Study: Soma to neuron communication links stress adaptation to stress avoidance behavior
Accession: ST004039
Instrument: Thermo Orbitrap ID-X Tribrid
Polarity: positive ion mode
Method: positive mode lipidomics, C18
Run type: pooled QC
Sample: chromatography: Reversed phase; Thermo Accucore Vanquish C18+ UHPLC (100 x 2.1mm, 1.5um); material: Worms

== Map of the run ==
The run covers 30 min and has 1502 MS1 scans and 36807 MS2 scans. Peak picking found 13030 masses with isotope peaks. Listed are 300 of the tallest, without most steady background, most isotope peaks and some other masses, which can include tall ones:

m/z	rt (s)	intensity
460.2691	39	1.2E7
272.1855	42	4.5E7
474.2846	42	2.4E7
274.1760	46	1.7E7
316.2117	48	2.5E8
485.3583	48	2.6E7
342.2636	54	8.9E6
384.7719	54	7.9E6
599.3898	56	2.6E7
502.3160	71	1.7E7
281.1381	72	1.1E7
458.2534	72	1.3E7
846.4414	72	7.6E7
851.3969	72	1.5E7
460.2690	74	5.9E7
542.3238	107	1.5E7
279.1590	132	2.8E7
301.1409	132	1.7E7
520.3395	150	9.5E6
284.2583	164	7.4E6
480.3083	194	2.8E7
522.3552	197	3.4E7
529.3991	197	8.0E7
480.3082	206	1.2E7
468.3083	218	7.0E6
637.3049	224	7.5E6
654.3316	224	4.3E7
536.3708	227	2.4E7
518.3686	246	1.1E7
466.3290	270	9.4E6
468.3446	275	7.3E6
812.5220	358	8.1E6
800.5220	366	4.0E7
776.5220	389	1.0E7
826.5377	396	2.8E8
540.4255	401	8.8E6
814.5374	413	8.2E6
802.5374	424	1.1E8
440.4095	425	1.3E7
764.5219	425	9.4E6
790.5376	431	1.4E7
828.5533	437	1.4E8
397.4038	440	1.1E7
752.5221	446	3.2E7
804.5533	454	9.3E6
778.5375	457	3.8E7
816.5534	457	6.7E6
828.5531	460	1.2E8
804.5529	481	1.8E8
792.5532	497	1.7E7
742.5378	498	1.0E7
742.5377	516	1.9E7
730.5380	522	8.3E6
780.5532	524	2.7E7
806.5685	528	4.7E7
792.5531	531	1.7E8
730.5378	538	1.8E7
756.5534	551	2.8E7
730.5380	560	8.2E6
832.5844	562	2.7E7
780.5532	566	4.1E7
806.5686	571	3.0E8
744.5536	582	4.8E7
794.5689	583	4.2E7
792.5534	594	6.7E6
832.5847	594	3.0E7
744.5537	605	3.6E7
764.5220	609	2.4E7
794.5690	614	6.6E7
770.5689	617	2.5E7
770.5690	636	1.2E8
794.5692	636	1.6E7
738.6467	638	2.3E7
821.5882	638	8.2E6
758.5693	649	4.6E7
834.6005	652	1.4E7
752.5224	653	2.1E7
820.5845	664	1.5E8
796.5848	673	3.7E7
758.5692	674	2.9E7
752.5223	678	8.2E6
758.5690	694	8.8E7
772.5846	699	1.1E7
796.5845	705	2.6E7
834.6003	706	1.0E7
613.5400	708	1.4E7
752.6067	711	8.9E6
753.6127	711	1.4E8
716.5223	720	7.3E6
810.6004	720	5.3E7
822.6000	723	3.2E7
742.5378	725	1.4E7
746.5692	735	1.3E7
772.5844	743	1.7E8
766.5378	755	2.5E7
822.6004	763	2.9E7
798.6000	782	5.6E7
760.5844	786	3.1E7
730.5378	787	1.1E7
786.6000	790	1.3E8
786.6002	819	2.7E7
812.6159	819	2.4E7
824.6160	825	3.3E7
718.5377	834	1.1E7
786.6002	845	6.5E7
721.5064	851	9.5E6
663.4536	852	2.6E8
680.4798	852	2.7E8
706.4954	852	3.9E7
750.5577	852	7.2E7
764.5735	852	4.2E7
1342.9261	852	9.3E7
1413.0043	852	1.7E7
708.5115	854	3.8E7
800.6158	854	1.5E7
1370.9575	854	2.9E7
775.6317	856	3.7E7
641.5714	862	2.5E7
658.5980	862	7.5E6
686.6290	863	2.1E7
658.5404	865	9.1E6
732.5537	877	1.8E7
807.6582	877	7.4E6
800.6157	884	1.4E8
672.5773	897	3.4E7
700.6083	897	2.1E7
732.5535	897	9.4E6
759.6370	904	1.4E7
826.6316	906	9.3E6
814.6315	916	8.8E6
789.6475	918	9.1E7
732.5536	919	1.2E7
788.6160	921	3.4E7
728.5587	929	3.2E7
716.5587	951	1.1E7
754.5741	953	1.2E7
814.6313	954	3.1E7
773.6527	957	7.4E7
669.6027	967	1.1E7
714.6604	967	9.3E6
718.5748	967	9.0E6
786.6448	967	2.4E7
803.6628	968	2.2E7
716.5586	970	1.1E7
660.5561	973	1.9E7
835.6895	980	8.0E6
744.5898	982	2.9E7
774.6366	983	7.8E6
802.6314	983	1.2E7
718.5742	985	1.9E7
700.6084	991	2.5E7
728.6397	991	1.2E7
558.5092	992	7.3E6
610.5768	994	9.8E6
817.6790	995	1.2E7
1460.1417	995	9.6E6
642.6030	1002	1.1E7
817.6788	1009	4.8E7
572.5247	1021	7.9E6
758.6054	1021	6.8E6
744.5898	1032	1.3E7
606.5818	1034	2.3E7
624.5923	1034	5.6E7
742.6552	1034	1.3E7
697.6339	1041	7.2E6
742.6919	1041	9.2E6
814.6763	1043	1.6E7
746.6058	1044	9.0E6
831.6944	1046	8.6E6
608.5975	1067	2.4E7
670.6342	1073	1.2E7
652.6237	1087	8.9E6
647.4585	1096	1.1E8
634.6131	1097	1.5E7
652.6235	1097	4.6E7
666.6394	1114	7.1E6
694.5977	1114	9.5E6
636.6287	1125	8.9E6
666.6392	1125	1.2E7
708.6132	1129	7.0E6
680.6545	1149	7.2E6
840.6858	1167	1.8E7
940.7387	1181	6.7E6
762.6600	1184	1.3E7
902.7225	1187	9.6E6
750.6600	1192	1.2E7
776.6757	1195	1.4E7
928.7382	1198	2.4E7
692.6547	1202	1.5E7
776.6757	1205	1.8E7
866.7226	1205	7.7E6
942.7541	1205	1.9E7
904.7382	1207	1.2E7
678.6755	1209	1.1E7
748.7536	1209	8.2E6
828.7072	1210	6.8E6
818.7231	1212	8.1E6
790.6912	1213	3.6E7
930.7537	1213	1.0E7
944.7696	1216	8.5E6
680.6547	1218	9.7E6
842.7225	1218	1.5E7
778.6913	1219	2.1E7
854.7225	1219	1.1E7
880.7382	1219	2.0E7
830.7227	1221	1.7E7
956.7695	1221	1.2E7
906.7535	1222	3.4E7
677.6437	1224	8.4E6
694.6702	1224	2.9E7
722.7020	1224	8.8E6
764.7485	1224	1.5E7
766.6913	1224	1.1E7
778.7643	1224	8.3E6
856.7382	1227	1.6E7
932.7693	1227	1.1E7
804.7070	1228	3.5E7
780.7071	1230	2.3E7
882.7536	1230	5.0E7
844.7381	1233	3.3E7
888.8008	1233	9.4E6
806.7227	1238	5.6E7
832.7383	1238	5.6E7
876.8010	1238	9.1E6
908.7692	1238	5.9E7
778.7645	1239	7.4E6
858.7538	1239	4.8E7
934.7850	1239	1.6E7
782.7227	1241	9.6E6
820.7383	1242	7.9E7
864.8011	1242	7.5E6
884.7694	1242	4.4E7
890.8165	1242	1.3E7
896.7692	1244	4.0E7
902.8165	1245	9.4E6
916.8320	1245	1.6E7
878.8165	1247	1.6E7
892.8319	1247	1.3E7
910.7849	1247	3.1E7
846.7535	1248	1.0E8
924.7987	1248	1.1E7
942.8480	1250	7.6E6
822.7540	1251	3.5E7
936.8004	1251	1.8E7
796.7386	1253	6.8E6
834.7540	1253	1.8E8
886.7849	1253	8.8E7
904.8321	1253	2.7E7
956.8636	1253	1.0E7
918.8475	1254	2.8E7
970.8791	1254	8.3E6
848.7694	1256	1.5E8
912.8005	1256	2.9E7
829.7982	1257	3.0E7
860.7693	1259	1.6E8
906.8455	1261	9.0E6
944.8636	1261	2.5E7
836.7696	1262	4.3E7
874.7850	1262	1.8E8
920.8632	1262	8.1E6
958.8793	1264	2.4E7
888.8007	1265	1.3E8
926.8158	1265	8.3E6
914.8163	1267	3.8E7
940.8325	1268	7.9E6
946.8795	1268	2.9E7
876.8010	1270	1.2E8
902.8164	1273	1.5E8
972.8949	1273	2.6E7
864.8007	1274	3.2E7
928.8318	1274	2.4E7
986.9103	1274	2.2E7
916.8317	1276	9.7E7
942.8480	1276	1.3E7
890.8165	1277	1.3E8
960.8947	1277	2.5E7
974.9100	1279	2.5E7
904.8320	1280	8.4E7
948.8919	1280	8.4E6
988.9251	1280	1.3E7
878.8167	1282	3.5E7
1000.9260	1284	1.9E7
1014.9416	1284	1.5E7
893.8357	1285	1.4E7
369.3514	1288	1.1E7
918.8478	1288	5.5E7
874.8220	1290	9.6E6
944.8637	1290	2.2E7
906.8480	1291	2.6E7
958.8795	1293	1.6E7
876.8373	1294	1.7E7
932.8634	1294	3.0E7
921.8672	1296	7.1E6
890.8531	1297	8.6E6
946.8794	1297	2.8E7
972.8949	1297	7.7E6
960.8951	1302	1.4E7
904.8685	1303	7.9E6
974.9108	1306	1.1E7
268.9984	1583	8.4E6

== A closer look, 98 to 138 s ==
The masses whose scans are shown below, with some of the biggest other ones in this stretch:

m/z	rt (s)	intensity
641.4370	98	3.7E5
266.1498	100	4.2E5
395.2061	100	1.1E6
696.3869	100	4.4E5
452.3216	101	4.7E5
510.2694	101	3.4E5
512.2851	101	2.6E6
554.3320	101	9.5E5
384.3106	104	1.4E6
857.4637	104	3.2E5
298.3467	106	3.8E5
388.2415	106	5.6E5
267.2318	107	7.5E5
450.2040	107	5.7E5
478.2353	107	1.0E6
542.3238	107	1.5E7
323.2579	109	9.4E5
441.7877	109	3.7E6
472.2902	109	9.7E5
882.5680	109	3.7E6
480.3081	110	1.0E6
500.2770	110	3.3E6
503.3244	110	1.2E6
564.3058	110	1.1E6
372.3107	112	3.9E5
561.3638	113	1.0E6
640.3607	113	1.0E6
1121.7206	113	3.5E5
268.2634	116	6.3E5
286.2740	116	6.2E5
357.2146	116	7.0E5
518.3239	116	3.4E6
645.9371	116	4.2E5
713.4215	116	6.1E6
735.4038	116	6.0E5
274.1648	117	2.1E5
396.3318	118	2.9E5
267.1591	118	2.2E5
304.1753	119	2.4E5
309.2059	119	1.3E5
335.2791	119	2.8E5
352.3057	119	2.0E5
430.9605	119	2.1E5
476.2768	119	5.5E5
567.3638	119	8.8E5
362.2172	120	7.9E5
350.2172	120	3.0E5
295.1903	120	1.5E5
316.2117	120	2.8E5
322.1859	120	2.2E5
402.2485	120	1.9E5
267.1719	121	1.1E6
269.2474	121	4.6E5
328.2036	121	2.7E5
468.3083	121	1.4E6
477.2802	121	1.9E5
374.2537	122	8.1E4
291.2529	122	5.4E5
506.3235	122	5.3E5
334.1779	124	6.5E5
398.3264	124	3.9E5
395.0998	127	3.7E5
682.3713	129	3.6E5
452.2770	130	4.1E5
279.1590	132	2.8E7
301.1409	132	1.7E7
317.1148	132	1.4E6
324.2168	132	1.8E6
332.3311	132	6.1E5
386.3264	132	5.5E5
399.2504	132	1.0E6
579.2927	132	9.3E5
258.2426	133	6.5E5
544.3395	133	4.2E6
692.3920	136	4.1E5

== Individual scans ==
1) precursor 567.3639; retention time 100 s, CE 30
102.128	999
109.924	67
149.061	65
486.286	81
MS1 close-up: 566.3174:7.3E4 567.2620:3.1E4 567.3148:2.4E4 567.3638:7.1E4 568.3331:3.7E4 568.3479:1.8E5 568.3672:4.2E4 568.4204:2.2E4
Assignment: Ion formula probably C30H51N2O8+. A better scan would help confirm this.
Annotated peaks:
  102.128 C6H16N+

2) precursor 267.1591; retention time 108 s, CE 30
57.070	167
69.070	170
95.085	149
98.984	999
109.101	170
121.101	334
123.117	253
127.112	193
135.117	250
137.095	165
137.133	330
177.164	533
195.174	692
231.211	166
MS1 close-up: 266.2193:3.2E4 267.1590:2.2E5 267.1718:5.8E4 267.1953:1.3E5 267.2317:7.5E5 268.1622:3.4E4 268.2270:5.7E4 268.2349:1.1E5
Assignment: Composition C15H23O4+; not identified further. The spectrum may be mixed.
Annotated peaks:
  195.174 C13H23O+
  177.164 C13H21+
  137.133 C10H17+
  135.117 C10H15+
  127.112 C8H15O+
  123.117 C9H15+
  121.101 C9H13+
  109.101 C8H13+
  95.085 C7H11+
  69.070 C5H9+
  57.070 C4H9+

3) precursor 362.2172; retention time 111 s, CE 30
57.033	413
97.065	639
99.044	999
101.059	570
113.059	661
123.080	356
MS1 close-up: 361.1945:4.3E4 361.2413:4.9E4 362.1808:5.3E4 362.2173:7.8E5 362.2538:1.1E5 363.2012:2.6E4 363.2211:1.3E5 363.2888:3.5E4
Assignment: Composition C17H32NO7+; not identified further.
Annotated peaks:
  123.080 C8H11O+
  113.059 C6H9O2+
  101.059 C5H9O2+
  99.044 C5H7O2+
  97.065 C6H9O+
  57.033 C3H5O+

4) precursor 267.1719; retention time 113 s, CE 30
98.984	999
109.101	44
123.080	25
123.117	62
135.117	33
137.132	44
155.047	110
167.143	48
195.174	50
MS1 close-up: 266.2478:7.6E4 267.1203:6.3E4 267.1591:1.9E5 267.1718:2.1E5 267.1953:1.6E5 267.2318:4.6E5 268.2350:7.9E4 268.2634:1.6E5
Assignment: [M+H]+ of C12H27O4P, probably Tributyl phosphate, CCCCOP(=O)(OCCCC)OCCCC. The spectrum may be mixed.
Possible structures for C12H27O4P [M+H]+ (probability):
  Tributyl phosphate, CCCCOP(=O)(OCCCC)OCCCC (0.88)
  none of these (0.12)
Annotated peaks:
  167.143 C11H19O+
  155.047 C4H12O4P+
  137.132 C10H17+
  123.117 C9H15+
  109.101 C8H13+
  98.984 H4O4P+

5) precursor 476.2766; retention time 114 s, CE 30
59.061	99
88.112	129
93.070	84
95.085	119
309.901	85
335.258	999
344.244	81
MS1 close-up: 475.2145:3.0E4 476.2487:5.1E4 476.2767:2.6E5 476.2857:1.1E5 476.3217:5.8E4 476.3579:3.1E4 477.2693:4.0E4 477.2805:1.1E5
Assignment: Likely the lipid LPE 18:3 (C23H42NO7P, [M+H]+). The spectrum may be mixed.
Annotated peaks:
  335.258 C21H35O3+
  95.085 C7H11+
  93.070 C7H9+
  88.112 C5H14N+

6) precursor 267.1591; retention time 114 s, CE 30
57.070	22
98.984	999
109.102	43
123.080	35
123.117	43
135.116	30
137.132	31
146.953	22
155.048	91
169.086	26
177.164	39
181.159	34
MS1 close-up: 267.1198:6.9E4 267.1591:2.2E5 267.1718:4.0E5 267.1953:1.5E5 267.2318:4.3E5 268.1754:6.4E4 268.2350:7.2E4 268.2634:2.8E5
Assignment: Composition C15H23O4+; not identified further. A better scan would help confirm this. Some main peaks are unassigned, so the spectrum may be mixed. The spectrum may be mixed.

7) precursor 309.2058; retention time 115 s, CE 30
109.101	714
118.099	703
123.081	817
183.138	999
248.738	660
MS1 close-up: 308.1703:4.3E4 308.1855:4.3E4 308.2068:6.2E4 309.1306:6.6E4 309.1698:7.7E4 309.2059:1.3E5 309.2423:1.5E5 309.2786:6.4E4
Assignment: Ion formula probably C18H29O4+. The spectrum may be mixed.
Annotated peaks:
  183.138 C11H19O2+
  123.081 C8H11O+
  109.101 C8H13+

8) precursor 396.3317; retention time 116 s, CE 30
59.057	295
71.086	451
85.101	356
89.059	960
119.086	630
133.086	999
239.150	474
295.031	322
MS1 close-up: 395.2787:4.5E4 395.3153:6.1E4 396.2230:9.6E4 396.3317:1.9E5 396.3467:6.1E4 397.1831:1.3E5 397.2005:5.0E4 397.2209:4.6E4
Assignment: C20H46NO6+; most likely C20H42O6 as [M+NH4]+. No structure assigned.
Possible structures for C20H42O6 [M+NH4]+ (probability):
  2-[2-[2-[2-(2-decoxyethoxy)ethoxy]ethoxy]ethoxy]ethanol, CCCCCCCCCCOCCOCCOCCOCCOCCO (0.14)
  CCCCCCCCC(C)OCCOCCOCCOCCOCCO (0.13)
  CCCCCCC(C)CCOCCOCCOCCOCCOCCO (0.04)
  CCCCCCCC(CC)OCCOCCOCCOCCOCCO (0.03)
  none of these (0.66)
Annotated peaks:
  133.086 C6H13O3+
  119.086 C9H11+
  89.059 C4H9O2+
  85.101 C6H13+
  71.086 C5H11+

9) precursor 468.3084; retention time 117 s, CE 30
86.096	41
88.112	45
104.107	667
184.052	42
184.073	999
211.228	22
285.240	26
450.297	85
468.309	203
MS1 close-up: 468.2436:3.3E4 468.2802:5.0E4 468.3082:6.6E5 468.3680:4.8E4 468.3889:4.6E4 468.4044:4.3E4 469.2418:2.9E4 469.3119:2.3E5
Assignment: lysophosphatidylcholine; LPC 14:0; C22H46NO7P; [M+H]+. The spectrum gives chain length, not branching or attachment site.
Annotated peaks:
  468.309 C22H47NO7P+ (precursor)
  450.297 C22H45NO6P+
  184.073 C5H15NO4P+
  104.107 C5H14NO+
  88.112 C5H14N+
  86.096 C5H12N+

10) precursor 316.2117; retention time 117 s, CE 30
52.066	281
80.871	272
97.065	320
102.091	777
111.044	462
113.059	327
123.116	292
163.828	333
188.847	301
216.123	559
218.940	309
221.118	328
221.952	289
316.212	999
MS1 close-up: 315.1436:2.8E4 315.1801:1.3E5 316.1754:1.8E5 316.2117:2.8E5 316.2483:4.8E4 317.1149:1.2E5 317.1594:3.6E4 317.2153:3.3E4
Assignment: Composition C16H30NO5+; not identified further. A better scan would help confirm this.
Possible structures for C16H29NO5 [M+H]+ (probability):
  COC(=O)CCC(=O)OCCN1C(C)(C)CC(O)CC1(C)C (0.15)
  none of these (0.85)
Annotated peaks:
  316.212 C16H30NO5+ (precursor)
  221.118 C13H17O3+
  216.123 C10H18NO4+
  123.116 C9H15+
  113.059 C6H9O2+
  111.044 C6H7O2+
  102.091 C5H12NO+
  97.065 C6H9O+

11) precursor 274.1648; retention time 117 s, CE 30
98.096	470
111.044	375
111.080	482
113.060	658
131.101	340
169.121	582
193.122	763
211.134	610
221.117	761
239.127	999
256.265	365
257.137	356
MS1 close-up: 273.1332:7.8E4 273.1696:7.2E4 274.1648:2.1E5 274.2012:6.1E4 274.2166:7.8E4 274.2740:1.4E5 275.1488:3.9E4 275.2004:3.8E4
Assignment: Composition C13H24NO5+; not identified further.
Annotated peaks:
  239.127 C13H19O4+
  221.117 C13H17O3+
  193.122 C12H17O2+
  169.121 C10H17O2+
  113.060 C6H9O2+
  111.080 C7H11O+
  111.044 C6H7O2+

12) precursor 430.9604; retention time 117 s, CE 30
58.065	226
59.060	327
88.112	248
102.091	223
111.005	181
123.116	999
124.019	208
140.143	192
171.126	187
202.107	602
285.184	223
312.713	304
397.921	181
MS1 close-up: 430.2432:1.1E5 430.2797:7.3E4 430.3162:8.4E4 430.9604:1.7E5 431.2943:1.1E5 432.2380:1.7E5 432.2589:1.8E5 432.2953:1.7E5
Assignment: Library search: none. No confident formula. Small ions: 140.143 C9H18N+, 123.116 C9H15+, 102.091 C5H12NO+, 88.112 C5H14N+, 59.060 C2H7N2+, 58.065 C3H8N+. The spectrum may be mixed.

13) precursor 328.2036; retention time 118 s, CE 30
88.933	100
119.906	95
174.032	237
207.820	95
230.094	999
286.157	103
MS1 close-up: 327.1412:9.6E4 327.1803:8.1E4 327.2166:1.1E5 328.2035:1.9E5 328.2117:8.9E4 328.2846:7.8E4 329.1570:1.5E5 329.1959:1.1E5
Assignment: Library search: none. Candidate ion formulas, none certain: C17H31NO3P+ 0.11. The spectrum may be mixed.

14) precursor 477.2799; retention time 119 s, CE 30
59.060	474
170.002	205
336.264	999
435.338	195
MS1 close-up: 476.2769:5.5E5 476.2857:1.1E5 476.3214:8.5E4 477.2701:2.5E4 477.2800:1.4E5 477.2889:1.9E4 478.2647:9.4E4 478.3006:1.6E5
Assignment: Composition C23H43NO7P+; not identified further. The selected precursor is its M+1 isotope peak. The spectrum may be mixed.

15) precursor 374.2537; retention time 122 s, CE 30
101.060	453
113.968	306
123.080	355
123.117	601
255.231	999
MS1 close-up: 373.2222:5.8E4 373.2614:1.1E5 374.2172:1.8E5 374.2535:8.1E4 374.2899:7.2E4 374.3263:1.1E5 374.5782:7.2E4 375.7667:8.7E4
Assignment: Composition C19H36NO6+; not identified further.
Annotated peaks:
  255.231 C16H31O2+
  123.117 C9H15+
  123.080 C8H11O+
  101.060 C5H9O2+

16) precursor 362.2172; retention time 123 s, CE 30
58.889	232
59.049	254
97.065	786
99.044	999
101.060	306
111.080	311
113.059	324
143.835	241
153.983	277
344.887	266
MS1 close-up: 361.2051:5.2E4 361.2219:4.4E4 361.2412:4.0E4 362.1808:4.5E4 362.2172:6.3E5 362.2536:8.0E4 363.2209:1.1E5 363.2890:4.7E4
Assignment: Composition C17H32NO7+; not identified further.
Possible structures for C17H28O7 [M+NH4]+ (probability):
  [6-oxo-6-(2-prop-2-enoyloxyethoxy)hexyl] 6-hydroxyhexanoate, C=CC(=O)OCCOC(=O)CCCCCOC(=O)CCCCCO (0.11)
  C=CC(=O)OCCCOC(C1COC(C)(C)O1)C1COC(C)(C)O1 (0.04)
  none of these (0.85)
Annotated peaks:
  113.059 C6H9O2+
  111.080 C7H11O+
  101.060 C5H9O2+
  99.044 C5H7O2+
  97.065 C6H9O+
  59.049 C3H7O+

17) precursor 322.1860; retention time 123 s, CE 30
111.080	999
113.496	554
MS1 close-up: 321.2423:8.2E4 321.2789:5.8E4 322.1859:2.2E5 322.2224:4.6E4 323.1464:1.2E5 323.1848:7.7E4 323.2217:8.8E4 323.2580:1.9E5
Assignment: Ion formula probably C14H28NO7+. This ion alone may not settle the call.
Annotated peaks:
  111.080 C7H11O+

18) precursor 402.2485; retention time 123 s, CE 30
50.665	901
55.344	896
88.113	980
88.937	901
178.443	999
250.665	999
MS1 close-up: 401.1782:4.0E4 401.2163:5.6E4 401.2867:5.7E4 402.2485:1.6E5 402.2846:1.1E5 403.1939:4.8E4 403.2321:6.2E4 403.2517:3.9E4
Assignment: Ion formula probably C20H36NO7+. This ion alone may not settle the call. Some main peaks are unassigned, so the spectrum may be mixed. The spectrum may be mixed.

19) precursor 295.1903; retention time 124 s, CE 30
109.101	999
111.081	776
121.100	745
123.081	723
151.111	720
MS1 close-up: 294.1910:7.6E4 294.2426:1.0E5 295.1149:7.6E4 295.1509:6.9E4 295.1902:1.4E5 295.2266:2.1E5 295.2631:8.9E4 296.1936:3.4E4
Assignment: Composition C17H27O4+; not identified further.
Annotated peaks:
  151.111 C10H15O+
  123.081 C8H11O+
  111.081 C7H11O+
  109.101 C8H13+

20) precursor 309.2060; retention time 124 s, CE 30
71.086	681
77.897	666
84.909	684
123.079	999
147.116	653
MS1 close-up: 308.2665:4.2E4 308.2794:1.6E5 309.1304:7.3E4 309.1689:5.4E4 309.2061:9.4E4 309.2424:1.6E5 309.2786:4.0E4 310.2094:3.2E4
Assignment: Ion formula probably C18H29O4+. The spectrum may be mixed.
Possible structures for C18H28O4 [M+H]+ (probability):
  CCC(C)(C)C(=O)OC1(C(C)C)C2CCC3C(C2)C(=O)OC31 (0.18)
  5-O-Methylembelin, CCCCCCCCCCCC1=C(O)C(=O)C=C(OC)C1=O (0.08)
  CCC(C)(C)C(=O)OC12CC3(C)CC(CC(C)(C3)C1)OC2=O (0.03)
  none of these (0.71)
Annotated peaks:
  147.116 C11H15+
  123.079 C8H11O+
  71.086 C5H11+

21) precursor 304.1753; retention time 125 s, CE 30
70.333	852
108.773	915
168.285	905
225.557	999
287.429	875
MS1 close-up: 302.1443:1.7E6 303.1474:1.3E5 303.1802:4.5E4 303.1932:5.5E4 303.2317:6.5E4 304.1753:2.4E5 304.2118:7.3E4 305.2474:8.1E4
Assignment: Ion formula probably C14H26NO6+. A better scan would help confirm this. Some main peaks are unassigned, so the spectrum may be mixed.

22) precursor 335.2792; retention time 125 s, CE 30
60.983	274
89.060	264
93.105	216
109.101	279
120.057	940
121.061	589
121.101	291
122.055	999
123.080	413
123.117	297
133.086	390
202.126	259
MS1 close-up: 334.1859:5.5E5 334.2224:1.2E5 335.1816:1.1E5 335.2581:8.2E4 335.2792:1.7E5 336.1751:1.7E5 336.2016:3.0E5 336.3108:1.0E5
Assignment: C18H39O5+; most likely C18H38O5 as [M+H]+. No structure assigned. The spectrum may be mixed.

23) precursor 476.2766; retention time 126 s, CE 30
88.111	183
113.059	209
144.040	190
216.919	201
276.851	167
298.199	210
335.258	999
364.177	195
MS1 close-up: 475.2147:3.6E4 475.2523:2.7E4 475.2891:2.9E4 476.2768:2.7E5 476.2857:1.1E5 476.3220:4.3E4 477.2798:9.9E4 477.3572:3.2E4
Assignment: Fragments are those of a lysophosphatidylethanolamine. Mass fits LPE 18:3, C23H42NO7P, as [M+H]+.
Annotated peaks:
  335.258 C21H35O3+
  113.059 C6H9O2+
  88.111 C5H14N+

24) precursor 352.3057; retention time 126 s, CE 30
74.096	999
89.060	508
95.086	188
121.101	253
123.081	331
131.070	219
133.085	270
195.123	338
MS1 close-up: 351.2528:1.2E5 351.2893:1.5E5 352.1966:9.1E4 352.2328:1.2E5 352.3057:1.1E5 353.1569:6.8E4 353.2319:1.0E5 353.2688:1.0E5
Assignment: Composition C18H42NO5+; not identified further.
Annotated peaks:
  195.123 C8H19O5+
  131.070 C6H11O3+
  123.081 C8H11O+
  121.101 C9H13+
  95.086 C7H11+

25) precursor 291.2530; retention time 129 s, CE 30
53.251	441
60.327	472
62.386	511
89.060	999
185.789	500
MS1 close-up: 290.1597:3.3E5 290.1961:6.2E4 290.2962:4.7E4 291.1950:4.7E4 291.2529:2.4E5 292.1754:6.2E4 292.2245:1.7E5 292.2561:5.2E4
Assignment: Composition C16H35O4+; not identified further. A better scan would help confirm this. Some main peaks are unassigned, so the spectrum may be mixed.

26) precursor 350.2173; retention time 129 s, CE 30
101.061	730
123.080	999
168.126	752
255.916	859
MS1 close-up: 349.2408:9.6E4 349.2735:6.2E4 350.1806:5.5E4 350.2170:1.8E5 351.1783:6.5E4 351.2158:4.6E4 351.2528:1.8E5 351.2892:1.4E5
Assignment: Ion formula probably C16H32NO7+. This ion alone may not settle the call.

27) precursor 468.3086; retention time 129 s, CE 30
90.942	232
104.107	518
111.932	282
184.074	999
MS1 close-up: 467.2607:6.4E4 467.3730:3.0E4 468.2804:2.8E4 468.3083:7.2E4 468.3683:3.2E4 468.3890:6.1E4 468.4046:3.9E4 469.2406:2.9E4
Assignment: Composition C22H47NO7P+; not identified further.
Annotated peaks:
  184.074 C5H15NO4P+
  104.107 C5H14NO+

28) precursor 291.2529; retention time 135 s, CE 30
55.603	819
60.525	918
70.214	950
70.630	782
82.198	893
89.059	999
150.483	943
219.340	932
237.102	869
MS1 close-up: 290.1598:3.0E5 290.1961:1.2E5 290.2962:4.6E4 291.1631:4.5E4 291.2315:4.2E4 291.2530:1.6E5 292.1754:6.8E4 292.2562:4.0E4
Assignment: Composition C16H35O4+; not identified further. A better scan would help confirm this. Some main peaks are unassigned, so the spectrum may be mixed. The spectrum may be mixed.

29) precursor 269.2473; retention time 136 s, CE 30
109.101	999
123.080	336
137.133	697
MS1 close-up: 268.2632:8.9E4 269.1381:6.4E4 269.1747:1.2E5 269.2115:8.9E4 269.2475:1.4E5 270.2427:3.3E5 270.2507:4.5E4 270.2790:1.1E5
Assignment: Composition C17H33O2+; not identified further.
Possible structures for C17H32O2 [M+H]+ (probability):
  CC1CC(C(C)(C)C2CCC(O)C(C)C2)CCC1O (0.09)
  2,4-Heptadecanedione, CCCCCCCCCCCCCC(=O)CC(C)=O (0.03)
  none of these (0.88)
Annotated peaks:
  137.133 C10H17+
  123.080 C8H11O+
  109.101 C8H13+

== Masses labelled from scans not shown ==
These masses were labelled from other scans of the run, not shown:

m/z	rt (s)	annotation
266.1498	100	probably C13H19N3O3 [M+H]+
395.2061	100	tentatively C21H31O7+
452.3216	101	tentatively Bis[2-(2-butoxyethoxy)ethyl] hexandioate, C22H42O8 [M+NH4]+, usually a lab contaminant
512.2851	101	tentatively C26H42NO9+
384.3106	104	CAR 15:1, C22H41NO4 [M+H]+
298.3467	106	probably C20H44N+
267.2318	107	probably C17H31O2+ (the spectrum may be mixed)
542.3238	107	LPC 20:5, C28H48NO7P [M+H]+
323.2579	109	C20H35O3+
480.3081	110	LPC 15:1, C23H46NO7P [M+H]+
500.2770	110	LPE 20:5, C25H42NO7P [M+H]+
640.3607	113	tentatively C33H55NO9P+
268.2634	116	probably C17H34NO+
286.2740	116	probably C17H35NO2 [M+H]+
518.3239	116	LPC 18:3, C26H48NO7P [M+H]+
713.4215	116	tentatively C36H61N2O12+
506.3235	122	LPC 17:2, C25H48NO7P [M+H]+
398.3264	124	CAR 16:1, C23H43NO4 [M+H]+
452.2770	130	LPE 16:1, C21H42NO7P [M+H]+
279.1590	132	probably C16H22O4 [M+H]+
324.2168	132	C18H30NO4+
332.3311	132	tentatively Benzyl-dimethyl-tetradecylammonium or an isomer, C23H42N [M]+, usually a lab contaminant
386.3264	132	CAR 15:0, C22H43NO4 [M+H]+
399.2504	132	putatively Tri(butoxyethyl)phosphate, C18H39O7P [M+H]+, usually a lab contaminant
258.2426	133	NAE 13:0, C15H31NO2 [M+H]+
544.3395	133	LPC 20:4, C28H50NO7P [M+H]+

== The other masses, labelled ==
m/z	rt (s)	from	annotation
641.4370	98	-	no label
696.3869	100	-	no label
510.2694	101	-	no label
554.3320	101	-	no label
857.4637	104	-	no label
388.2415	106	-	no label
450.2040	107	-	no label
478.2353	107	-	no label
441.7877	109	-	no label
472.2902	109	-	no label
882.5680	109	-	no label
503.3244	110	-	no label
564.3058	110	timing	probably [M+Na]+ of the molecule that gives 542.3238 (LPC 20:5)
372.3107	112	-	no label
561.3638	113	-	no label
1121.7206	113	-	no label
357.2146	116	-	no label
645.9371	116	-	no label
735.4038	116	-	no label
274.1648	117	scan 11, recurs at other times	C13H24NO5+ (perhaps background, or a peak's tail)
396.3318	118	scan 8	probably C20H42O6 [M+NH4]+
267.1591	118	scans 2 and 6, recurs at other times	C15H23O4+ (the spectrum may be mixed) (perhaps background, or a peak's tail)
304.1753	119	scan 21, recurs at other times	tentatively C14H26NO6+ (the spectrum may be mixed) (perhaps background, or a peak's tail)
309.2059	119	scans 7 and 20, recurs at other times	tentatively C18H29O4+ (the spectrum may be mixed) (perhaps background, or a peak's tail)
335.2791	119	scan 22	probably C18H38O5 [M+H]+ (the spectrum may be mixed)
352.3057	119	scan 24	C18H42NO5+
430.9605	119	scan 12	no label
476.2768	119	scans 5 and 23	likely LPE 18:3, C23H42NO7P [M+H]+ (the spectrum may be mixed)
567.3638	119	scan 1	tentatively C30H51N2O8+
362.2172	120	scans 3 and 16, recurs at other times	C17H32NO7+ (perhaps background, or a peak's tail)
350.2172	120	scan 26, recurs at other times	tentatively C16H32NO7+ (perhaps background, or a peak's tail)
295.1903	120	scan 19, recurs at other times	C17H27O4+ (perhaps background, or a peak's tail)
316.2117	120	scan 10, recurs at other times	probably C16H30NO5+ (perhaps background, or a peak's tail)
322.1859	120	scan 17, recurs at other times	tentatively C14H28NO7+ (perhaps background, or a peak's tail)
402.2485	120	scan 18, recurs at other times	tentatively C20H36NO7+ (the spectrum may be mixed) (perhaps background, or a peak's tail)
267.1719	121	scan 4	likely Tributyl phosphate, C12H27O4P [M+H]+ (the spectrum may be mixed), usually a lab contaminant
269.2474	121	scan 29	C17H33O2+
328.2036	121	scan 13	no label
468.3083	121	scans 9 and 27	LPC 14:0, C22H46NO7P [M+H]+
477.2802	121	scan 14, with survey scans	probably an isotope peak of 476.2768
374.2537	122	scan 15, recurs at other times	C19H36NO6+ (perhaps background, or a peak's tail)
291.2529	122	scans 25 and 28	probably C16H35O4+ (the spectrum may be mixed)
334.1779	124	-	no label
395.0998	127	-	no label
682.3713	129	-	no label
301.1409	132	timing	probably [M+Na]+ of the molecule that gives 279.1590 (C16H22O4)
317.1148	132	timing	probably [M+K]+ of the molecule that gives 279.1590 (C16H22O4)
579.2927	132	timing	probably [2M+Na]+ of the molecule that gives 279.1590 (C16H22O4)
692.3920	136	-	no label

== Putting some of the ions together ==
- At 107 s, 2 masses probably come from one molecule, LPC 20:5 (C28H48NO7P): 542.3238 [M+H]+ and 564.3058 [M+Na]+.
- At 132 s, 4 masses probably come from one molecule, C16H22O4: 279.1590 [M+H]+, 301.1409 [M+Na]+, 317.1148 [M+K]+ and 579.2927 [2M+Na]+.